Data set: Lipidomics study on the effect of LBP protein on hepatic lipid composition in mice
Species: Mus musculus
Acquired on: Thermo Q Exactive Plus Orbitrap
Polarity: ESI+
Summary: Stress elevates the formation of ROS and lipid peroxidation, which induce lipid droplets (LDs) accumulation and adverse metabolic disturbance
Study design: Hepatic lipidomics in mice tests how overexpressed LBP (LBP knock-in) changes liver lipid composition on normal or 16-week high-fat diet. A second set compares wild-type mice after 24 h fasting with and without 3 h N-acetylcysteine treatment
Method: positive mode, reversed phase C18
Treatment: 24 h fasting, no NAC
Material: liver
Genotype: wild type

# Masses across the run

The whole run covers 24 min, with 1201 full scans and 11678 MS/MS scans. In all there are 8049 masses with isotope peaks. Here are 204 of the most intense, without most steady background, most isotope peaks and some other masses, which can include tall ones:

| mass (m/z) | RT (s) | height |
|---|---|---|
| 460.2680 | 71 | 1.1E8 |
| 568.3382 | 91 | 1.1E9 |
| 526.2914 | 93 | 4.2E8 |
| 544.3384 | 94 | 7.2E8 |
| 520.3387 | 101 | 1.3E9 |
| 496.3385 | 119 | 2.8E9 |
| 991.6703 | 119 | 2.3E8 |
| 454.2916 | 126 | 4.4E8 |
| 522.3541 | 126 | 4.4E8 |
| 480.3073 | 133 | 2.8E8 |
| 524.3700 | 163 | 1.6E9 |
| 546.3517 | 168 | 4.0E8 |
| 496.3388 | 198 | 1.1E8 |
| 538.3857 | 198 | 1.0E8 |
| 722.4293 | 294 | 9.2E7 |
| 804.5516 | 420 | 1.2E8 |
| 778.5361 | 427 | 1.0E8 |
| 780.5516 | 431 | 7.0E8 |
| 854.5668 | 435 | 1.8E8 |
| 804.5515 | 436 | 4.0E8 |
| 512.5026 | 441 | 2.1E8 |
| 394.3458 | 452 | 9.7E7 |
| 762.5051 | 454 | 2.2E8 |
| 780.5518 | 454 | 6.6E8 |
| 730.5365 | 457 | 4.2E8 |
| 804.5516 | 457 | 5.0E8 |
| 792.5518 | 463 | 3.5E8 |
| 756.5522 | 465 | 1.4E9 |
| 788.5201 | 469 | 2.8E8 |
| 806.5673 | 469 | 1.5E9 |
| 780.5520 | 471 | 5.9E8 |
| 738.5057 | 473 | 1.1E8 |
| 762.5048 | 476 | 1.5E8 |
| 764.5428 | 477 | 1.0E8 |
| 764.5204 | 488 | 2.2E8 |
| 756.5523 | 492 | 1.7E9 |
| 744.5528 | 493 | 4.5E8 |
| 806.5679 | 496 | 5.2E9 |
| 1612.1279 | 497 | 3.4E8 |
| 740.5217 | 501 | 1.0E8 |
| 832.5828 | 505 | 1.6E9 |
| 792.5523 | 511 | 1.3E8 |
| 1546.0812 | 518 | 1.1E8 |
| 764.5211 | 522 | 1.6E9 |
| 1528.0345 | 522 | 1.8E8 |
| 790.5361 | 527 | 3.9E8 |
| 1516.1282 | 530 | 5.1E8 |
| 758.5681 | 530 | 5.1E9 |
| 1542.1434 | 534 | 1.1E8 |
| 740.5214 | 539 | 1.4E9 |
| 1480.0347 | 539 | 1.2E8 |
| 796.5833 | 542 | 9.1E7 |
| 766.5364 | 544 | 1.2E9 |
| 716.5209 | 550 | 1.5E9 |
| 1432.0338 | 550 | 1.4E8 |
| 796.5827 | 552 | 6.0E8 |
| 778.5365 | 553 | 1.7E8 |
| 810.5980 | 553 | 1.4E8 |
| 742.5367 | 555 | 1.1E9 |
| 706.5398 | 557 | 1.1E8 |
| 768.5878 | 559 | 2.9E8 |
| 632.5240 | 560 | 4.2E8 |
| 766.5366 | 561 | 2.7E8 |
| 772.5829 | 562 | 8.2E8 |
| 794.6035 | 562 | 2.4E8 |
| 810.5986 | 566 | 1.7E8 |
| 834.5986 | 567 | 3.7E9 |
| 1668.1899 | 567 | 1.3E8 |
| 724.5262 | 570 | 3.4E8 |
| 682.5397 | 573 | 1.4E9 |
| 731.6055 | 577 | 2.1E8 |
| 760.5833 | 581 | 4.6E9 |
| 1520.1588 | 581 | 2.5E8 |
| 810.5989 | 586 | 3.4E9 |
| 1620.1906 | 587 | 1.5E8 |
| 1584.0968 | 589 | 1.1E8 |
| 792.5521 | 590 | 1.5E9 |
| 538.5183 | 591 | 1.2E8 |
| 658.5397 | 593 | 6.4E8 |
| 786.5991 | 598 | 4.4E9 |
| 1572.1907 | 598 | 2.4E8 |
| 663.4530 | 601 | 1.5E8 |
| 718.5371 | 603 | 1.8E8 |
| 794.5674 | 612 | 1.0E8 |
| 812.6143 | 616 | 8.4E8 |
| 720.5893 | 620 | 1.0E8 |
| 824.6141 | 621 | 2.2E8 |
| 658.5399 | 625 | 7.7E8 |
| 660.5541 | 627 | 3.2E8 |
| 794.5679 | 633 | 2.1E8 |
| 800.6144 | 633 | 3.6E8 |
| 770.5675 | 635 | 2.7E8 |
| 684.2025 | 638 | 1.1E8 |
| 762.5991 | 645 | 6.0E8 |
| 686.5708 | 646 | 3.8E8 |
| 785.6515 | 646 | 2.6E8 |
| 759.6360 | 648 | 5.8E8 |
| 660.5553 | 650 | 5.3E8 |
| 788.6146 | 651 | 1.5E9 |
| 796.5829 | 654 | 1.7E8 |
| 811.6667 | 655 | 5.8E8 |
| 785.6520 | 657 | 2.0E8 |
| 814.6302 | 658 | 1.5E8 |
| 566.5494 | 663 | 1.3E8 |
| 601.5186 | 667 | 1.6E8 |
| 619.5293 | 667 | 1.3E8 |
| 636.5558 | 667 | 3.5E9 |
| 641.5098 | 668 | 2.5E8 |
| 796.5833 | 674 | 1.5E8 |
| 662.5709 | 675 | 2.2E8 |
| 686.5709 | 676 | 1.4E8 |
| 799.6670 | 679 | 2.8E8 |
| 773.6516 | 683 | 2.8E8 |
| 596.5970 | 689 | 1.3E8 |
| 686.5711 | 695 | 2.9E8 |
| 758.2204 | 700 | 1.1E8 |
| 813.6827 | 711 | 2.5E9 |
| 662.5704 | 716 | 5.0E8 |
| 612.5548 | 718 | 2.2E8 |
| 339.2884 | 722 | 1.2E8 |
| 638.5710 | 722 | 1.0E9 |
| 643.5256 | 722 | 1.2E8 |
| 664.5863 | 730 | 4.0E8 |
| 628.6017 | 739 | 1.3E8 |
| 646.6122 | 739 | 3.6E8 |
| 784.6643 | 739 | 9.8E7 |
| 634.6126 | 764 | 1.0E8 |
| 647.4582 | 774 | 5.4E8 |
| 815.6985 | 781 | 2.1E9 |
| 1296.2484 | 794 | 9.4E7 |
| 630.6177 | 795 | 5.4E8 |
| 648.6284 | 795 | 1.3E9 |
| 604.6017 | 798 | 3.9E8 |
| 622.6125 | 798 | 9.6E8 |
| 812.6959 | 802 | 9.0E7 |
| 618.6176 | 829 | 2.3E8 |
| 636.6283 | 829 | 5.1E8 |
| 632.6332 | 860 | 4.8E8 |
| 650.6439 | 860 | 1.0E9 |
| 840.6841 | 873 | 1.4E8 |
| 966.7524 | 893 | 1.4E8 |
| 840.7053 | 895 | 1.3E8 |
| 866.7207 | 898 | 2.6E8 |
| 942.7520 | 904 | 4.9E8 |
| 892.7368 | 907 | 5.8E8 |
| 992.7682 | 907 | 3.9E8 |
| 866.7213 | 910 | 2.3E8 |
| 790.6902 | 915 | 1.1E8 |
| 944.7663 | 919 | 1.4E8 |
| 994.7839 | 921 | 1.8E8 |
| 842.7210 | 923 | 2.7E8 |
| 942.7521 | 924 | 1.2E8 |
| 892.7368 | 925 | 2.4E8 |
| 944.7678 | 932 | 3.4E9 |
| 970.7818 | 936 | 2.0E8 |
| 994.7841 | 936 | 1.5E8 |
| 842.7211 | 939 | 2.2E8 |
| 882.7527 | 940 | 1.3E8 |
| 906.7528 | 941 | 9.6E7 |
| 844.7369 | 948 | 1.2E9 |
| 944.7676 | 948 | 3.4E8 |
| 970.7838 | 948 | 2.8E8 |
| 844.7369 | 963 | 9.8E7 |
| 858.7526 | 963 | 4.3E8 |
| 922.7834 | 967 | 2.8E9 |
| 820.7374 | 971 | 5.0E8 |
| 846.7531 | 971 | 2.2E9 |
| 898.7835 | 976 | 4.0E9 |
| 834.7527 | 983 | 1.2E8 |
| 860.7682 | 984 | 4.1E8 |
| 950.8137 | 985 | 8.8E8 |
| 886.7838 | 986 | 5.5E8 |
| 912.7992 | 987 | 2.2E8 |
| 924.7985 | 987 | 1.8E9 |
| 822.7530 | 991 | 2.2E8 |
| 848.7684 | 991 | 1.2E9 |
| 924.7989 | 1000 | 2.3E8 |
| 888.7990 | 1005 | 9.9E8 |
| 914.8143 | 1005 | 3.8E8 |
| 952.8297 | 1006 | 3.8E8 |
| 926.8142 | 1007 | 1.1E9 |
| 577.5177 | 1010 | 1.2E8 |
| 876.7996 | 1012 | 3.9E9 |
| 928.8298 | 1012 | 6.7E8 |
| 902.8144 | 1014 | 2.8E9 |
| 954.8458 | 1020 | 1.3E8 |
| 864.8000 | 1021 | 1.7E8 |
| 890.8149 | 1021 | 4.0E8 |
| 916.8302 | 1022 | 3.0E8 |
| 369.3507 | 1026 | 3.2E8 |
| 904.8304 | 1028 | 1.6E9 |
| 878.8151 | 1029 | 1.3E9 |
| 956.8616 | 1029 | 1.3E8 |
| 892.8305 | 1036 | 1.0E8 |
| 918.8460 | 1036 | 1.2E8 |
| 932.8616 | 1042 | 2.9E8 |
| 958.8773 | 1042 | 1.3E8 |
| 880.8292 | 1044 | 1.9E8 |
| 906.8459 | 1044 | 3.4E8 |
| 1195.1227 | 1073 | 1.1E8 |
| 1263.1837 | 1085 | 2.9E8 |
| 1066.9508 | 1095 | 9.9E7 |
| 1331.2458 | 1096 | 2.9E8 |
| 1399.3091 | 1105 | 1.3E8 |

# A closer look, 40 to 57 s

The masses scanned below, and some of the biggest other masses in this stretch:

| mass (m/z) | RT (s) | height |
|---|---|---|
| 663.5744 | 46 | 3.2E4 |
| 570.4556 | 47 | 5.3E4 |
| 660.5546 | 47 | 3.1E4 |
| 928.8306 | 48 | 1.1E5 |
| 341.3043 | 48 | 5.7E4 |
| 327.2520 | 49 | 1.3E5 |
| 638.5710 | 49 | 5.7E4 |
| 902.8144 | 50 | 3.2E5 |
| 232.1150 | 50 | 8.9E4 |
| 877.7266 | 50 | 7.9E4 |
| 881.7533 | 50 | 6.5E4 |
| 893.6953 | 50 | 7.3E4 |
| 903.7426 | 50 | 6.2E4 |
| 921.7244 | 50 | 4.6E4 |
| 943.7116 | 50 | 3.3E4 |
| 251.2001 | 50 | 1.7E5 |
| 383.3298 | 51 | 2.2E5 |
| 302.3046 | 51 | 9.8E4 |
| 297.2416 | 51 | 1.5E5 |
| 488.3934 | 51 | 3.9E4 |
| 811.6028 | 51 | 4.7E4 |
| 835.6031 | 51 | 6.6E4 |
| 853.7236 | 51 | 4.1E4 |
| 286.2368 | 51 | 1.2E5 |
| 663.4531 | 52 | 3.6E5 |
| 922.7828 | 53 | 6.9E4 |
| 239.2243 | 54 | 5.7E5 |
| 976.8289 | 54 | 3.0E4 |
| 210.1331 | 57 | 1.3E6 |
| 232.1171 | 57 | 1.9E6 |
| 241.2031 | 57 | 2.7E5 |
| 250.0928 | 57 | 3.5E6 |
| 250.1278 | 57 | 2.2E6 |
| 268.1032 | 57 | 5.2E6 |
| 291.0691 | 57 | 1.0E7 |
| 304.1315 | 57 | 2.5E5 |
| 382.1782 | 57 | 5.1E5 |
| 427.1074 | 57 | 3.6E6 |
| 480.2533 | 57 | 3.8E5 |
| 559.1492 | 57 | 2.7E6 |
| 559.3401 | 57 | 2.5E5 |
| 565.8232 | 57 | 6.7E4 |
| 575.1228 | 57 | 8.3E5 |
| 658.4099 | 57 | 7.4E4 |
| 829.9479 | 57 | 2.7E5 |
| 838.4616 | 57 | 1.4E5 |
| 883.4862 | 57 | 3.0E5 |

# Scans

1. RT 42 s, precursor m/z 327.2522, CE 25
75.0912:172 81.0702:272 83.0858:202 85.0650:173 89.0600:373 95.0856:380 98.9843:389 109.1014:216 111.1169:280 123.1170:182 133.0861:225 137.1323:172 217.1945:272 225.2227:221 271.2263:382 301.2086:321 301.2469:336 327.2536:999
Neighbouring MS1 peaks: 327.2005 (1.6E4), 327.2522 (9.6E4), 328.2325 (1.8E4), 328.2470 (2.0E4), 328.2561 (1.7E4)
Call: Best ion formula, uncertain: C19H35O4+.
Annotated peaks: m/z 327.2536 precursor; m/z 271.2263 C16H31O3+ loss of C3H4O; m/z 225.2227 C15H29O+; m/z 217.1945 C16H25+; m/z 137.1323 C10H17+; m/z 123.1170 C9H15+; m/z 111.1169 C8H15+; m/z 109.1014 C8H13+; m/z 95.0856 C7H11+; m/z 85.0650 C5H9O+; m/z 83.0858 C6H11+; m/z 81.0702 C6H9+

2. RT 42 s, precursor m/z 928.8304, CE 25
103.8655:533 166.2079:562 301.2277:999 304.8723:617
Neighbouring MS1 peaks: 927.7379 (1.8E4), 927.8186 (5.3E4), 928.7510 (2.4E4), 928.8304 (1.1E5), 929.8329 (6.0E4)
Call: Best ion formula, uncertain: C59H110NO6+.

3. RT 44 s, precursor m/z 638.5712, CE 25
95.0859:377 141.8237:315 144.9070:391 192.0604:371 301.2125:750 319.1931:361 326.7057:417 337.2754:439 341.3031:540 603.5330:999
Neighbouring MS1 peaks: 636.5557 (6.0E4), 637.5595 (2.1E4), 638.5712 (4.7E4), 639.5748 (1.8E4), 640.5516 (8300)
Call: The ion is C39H76NO5+.

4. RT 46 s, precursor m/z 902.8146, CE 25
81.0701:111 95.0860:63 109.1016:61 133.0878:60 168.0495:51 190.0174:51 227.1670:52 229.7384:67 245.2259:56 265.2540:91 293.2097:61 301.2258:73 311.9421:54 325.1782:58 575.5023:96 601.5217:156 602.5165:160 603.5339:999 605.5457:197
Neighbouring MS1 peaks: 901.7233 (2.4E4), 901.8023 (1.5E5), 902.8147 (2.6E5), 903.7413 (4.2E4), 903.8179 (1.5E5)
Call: triacylglycerol; TG 54:3; C57H104O6; [M+NH4]+. Only the total of carbons and double bonds is known.
Annotated peaks: m/z 603.5339 C39H71O4+; m/z 602.5165 C38H68NO4+; m/z 601.5217 C39H69O4+; m/z 575.5023 C37H67O4+; m/z 265.2540 C18H33O+; m/z 245.2259 C18H29+; m/z 109.1016 C8H13+; m/z 95.0860 C7H11+; m/z 81.0701 C6H9+

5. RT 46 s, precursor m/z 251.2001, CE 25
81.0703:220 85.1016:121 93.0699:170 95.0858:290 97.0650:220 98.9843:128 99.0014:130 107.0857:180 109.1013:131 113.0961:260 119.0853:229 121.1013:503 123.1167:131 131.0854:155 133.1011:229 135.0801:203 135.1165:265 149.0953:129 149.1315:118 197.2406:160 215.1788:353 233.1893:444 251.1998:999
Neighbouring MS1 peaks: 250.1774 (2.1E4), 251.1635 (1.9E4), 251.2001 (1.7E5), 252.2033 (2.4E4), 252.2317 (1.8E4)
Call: The ion is C16H27O2+.
Annotated peaks: m/z 251.1998 precursor; m/z 135.1165 C10H15+; m/z 135.0801 C9H11O+; m/z 133.1011 C10H13+; m/z 131.0854 C10H11+; m/z 123.1167 C9H15+; m/z 121.1013 C9H13+; m/z 119.0853 C9H11+; m/z 113.0961 C7H13O+; m/z 109.1013 C8H13+; m/z 107.0857 C8H11+; m/z 97.0650 C6H9O+; m/z 95.0858 C7H11+; m/z 93.0699 C7H9+; m/z 85.1016 C6H13+; m/z 81.0703 C6H9+

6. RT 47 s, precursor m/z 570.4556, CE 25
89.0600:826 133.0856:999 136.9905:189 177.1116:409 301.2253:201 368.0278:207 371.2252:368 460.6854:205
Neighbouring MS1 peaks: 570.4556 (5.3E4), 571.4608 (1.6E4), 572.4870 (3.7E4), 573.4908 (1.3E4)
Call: The ion is C29H64NO9+. Likely class: Organooxygen compounds.
Annotated peaks: m/z 177.1116 C8H17O4+; m/z 133.0856 C6H13O3+; m/z 89.0600 C4H9O2+

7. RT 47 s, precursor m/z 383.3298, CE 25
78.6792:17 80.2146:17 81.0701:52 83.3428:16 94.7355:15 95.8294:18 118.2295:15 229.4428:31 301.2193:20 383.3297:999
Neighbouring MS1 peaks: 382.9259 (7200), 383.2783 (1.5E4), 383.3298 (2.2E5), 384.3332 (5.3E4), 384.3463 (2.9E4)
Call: The ion is C27H43O+. A better scan would help confirm this.

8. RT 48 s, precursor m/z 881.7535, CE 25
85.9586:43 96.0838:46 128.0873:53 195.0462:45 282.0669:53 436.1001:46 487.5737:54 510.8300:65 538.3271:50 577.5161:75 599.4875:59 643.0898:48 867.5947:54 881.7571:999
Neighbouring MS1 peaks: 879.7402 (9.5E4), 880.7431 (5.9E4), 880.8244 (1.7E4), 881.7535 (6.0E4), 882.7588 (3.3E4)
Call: The ion is C55H102NaO6+. A better scan would help confirm this.

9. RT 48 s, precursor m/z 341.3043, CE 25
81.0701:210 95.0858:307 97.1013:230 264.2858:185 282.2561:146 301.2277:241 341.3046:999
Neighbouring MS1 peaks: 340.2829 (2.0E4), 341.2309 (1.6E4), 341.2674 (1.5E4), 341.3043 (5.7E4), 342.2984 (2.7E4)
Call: Best ion formula, uncertain: C21H41O3+.
Structure candidates for C21H40O3 [M+H]+, most likely first: 17-[(2S,3R)-3-ethyloxiran-2-yl]heptadecanoic acid, CCC1OC1CCCCCCCCCCCCCCCCC(=O)O 15%; Glycidyl stearate, CCCCCCCCCCCCCCCCCC(=O)OCC1CO1 7%; something else 78%
Annotated peaks: m/z 341.3046 precursor; m/z 97.1013 C7H13+; m/z 95.0858 C7H11+; m/z 81.0701 C6H9+

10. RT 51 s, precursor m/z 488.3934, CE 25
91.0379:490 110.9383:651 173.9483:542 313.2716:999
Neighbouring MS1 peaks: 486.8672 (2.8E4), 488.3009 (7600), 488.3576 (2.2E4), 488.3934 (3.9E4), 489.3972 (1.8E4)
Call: The ion is C27H54NO6+. A better scan would help confirm this.

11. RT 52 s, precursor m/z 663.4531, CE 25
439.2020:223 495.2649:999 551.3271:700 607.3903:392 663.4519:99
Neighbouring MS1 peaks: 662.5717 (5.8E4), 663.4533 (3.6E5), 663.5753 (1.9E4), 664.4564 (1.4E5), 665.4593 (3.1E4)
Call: Neutral formula C42H63O4P ([M+H]+); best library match Tris(2,4-di-tert-butylphenyl)phosphate, SMILES CC(C)(C)c1cc(C(C)(C)C)ccc1OP(=O)(Oc1ccc(C(C)(C)C)cc1C(C)(C)C)Oc1ccc(C(C)(C)C)cc1C(C)(C)C.
Annotated peaks: m/z 663.4519 precursor; m/z 607.3903 C38H56O4P+ loss of C4H8; m/z 551.3271 C34H48O4P+; m/z 495.2649 C30H40O4P+

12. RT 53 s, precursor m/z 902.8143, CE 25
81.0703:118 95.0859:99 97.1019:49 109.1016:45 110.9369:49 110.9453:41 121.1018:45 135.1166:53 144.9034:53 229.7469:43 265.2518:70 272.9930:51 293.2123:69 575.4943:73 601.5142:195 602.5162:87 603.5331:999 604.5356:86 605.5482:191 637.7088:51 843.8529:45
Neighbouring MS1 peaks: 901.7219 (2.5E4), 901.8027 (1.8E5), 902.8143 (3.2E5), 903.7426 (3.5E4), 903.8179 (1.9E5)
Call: triacylglycerol; TG 54:3; C57H104O6; [M+NH4]+.
Annotated peaks: m/z 603.5331 C39H71O4+; m/z 293.2123 C18H29O3+; m/z 135.1166 C10H15+; m/z 121.1018 C9H13+; m/z 109.1016 C8H13+; m/z 97.1019 C7H13+; m/z 95.0859 C7H11+; m/z 81.0703 C6H9+

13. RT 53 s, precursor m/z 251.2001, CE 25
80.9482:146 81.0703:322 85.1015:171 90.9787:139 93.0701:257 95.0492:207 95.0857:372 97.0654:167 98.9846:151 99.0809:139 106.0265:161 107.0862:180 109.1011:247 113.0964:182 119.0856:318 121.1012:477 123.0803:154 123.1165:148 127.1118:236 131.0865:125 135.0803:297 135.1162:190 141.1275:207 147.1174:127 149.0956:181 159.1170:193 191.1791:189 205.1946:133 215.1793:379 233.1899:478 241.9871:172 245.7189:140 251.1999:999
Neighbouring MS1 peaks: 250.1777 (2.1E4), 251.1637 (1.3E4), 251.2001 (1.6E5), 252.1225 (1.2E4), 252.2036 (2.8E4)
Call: The ion is C16H27O2+.
Annotated peaks: m/z 251.1999 precursor; m/z 233.1899 C16H25O+ loss of H2O; m/z 215.1793 C16H23+ loss of 2 H2O; m/z 205.1946 C15H25+ loss of CH2O2; m/z 191.1791 C14H23+ loss of C2H4O2; m/z 149.0956 C10H13O+; m/z 147.1174 C11H15+; m/z 141.1275 C9H17O+; m/z 135.1162 C10H15+; m/z 135.0803 C9H11O+; m/z 131.0865 C10H11+; m/z 127.1118 C8H15O+; m/z 123.1165 C9H15+; m/z 123.0803 C8H11O+; m/z 121.1012 C9H13+; m/z 119.0856 C9H11+; m/z 113.0964 C7H13O+; m/z 109.1011 C8H13+; m/z 107.0862 C8H11+; m/z 99.0809 C6H11O+; m/z 97.0654 C6H9O+; m/z 95.0857 C7H11+; m/z 95.0492 C6H7O+; m/z 93.0701 C7H9+; m/z 85.1015 C6H13+; m/z 81.0703 C6H9+

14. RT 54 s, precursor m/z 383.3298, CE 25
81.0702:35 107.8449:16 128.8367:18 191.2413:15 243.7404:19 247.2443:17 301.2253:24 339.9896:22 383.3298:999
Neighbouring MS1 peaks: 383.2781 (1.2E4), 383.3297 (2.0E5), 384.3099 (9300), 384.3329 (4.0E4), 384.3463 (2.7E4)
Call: The ion is C27H43O+. A better scan would help confirm this.

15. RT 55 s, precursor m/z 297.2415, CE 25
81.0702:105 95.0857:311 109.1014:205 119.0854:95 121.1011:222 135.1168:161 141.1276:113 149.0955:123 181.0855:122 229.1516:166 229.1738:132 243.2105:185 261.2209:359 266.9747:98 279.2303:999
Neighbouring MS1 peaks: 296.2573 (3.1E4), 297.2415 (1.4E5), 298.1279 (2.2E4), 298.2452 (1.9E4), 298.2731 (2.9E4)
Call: The ion is C18H33O3+.
Annotated peaks: m/z 261.2209 C18H29O+ loss of 2 H2O; m/z 243.2105 C18H27+ loss of 3 H2O; m/z 149.0955 C10H13O+; m/z 141.1276 C9H17O+; m/z 135.1168 C10H15+; m/z 121.1011 C9H13+; m/z 119.0854 C9H11+; m/z 109.1014 C8H13+; m/z 95.0857 C7H11+; m/z 81.0702 C6H9+

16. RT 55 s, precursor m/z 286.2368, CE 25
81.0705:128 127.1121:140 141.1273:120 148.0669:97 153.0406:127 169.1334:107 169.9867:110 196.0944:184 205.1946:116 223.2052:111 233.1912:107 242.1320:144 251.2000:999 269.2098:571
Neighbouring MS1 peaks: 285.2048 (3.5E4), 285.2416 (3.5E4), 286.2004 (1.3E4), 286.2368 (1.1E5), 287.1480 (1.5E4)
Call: C16H32NO3+; most likely C16H28O3 as [M+NH4]+. No structure assigned.
Annotated peaks: m/z 251.2000 C16H27O2+ loss of H2O + NH3; m/z 233.1912 C16H25O+ loss of 2 H2O + NH3; m/z 223.2052 C15H27O+ loss of CH5NO2; m/z 205.1946 C15H25+; m/z 141.1273 C9H17O+; m/z 127.1121 C8H15O+; m/z 81.0705 C6H9+

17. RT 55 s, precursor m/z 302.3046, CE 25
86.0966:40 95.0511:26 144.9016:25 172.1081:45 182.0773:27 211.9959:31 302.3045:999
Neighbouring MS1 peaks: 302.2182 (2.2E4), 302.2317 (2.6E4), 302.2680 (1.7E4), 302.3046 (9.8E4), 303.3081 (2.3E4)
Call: Best ion formula, uncertain: C18H40NO2+.

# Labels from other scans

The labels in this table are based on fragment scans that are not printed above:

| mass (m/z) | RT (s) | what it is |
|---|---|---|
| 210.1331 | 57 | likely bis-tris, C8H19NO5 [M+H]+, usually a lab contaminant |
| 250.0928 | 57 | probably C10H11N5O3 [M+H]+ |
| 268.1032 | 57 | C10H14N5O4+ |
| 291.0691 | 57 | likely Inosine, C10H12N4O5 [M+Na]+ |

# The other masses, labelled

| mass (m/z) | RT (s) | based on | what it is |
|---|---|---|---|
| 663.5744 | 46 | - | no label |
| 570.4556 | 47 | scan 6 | C29H64NO9+ |
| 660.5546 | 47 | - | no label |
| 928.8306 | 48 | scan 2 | tentatively C59H110NO6+ |
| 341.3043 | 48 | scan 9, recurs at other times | tentatively C21H41O3+ (perhaps background, or a peak's tail) |
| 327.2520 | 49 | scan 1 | tentatively C19H35O4+ |
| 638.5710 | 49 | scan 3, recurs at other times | probably C39H76NO5+ (perhaps background, or a peak's tail) |
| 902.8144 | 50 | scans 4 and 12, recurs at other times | TG 54:3, C57H104O6 [M+NH4]+ (perhaps background, or a peak's tail) |
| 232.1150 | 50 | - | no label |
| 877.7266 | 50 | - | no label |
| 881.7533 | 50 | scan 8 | probably C55H102NaO6+ |
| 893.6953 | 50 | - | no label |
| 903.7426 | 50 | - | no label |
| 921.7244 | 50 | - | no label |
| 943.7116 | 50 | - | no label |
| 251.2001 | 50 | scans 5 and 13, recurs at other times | C16H27O2+ (perhaps background, or a peak's tail) |
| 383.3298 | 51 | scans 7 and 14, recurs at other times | probably C27H43O+ (perhaps background, or a peak's tail) |
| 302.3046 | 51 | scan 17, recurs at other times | tentatively C18H40NO2+ (perhaps background, or a peak's tail) |
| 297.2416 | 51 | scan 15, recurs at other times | C18H33O3+ (perhaps background, or a peak's tail) |
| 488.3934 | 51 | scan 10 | probably C27H54NO6+ |
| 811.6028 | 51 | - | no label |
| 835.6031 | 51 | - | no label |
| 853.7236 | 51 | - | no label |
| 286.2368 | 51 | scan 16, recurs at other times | probably C16H28O3 [M+NH4]+ (perhaps background, or a peak's tail) |
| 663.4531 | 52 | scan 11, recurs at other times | putatively Tris(2,4-di-tert-butylphenyl)phosphate, C42H63O4P [M+H]+, usually a lab contaminant (perhaps background, or a peak's tail) |
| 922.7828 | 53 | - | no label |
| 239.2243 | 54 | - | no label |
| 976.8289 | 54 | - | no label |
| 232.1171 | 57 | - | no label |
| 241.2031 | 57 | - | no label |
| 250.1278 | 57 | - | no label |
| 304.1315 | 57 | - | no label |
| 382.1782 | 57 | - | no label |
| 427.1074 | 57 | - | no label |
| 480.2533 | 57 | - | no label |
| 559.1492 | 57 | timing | probably [2M+Na]+ of the molecule that gives 291.0691 (likely Inosine) |
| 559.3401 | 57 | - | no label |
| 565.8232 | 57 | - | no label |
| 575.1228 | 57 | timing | probably [2M+K]+ of the molecule that gives 291.0691 (likely Inosine) |
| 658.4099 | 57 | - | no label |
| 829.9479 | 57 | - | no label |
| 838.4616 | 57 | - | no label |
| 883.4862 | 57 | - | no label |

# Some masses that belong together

- At 57 s, 3 masses probably come from one molecule, likely Inosine (C10H12N4O5): 291.0691 [M+Na]+, 559.1492 [2M+Na]+ and 575.1228 [2M+K]+.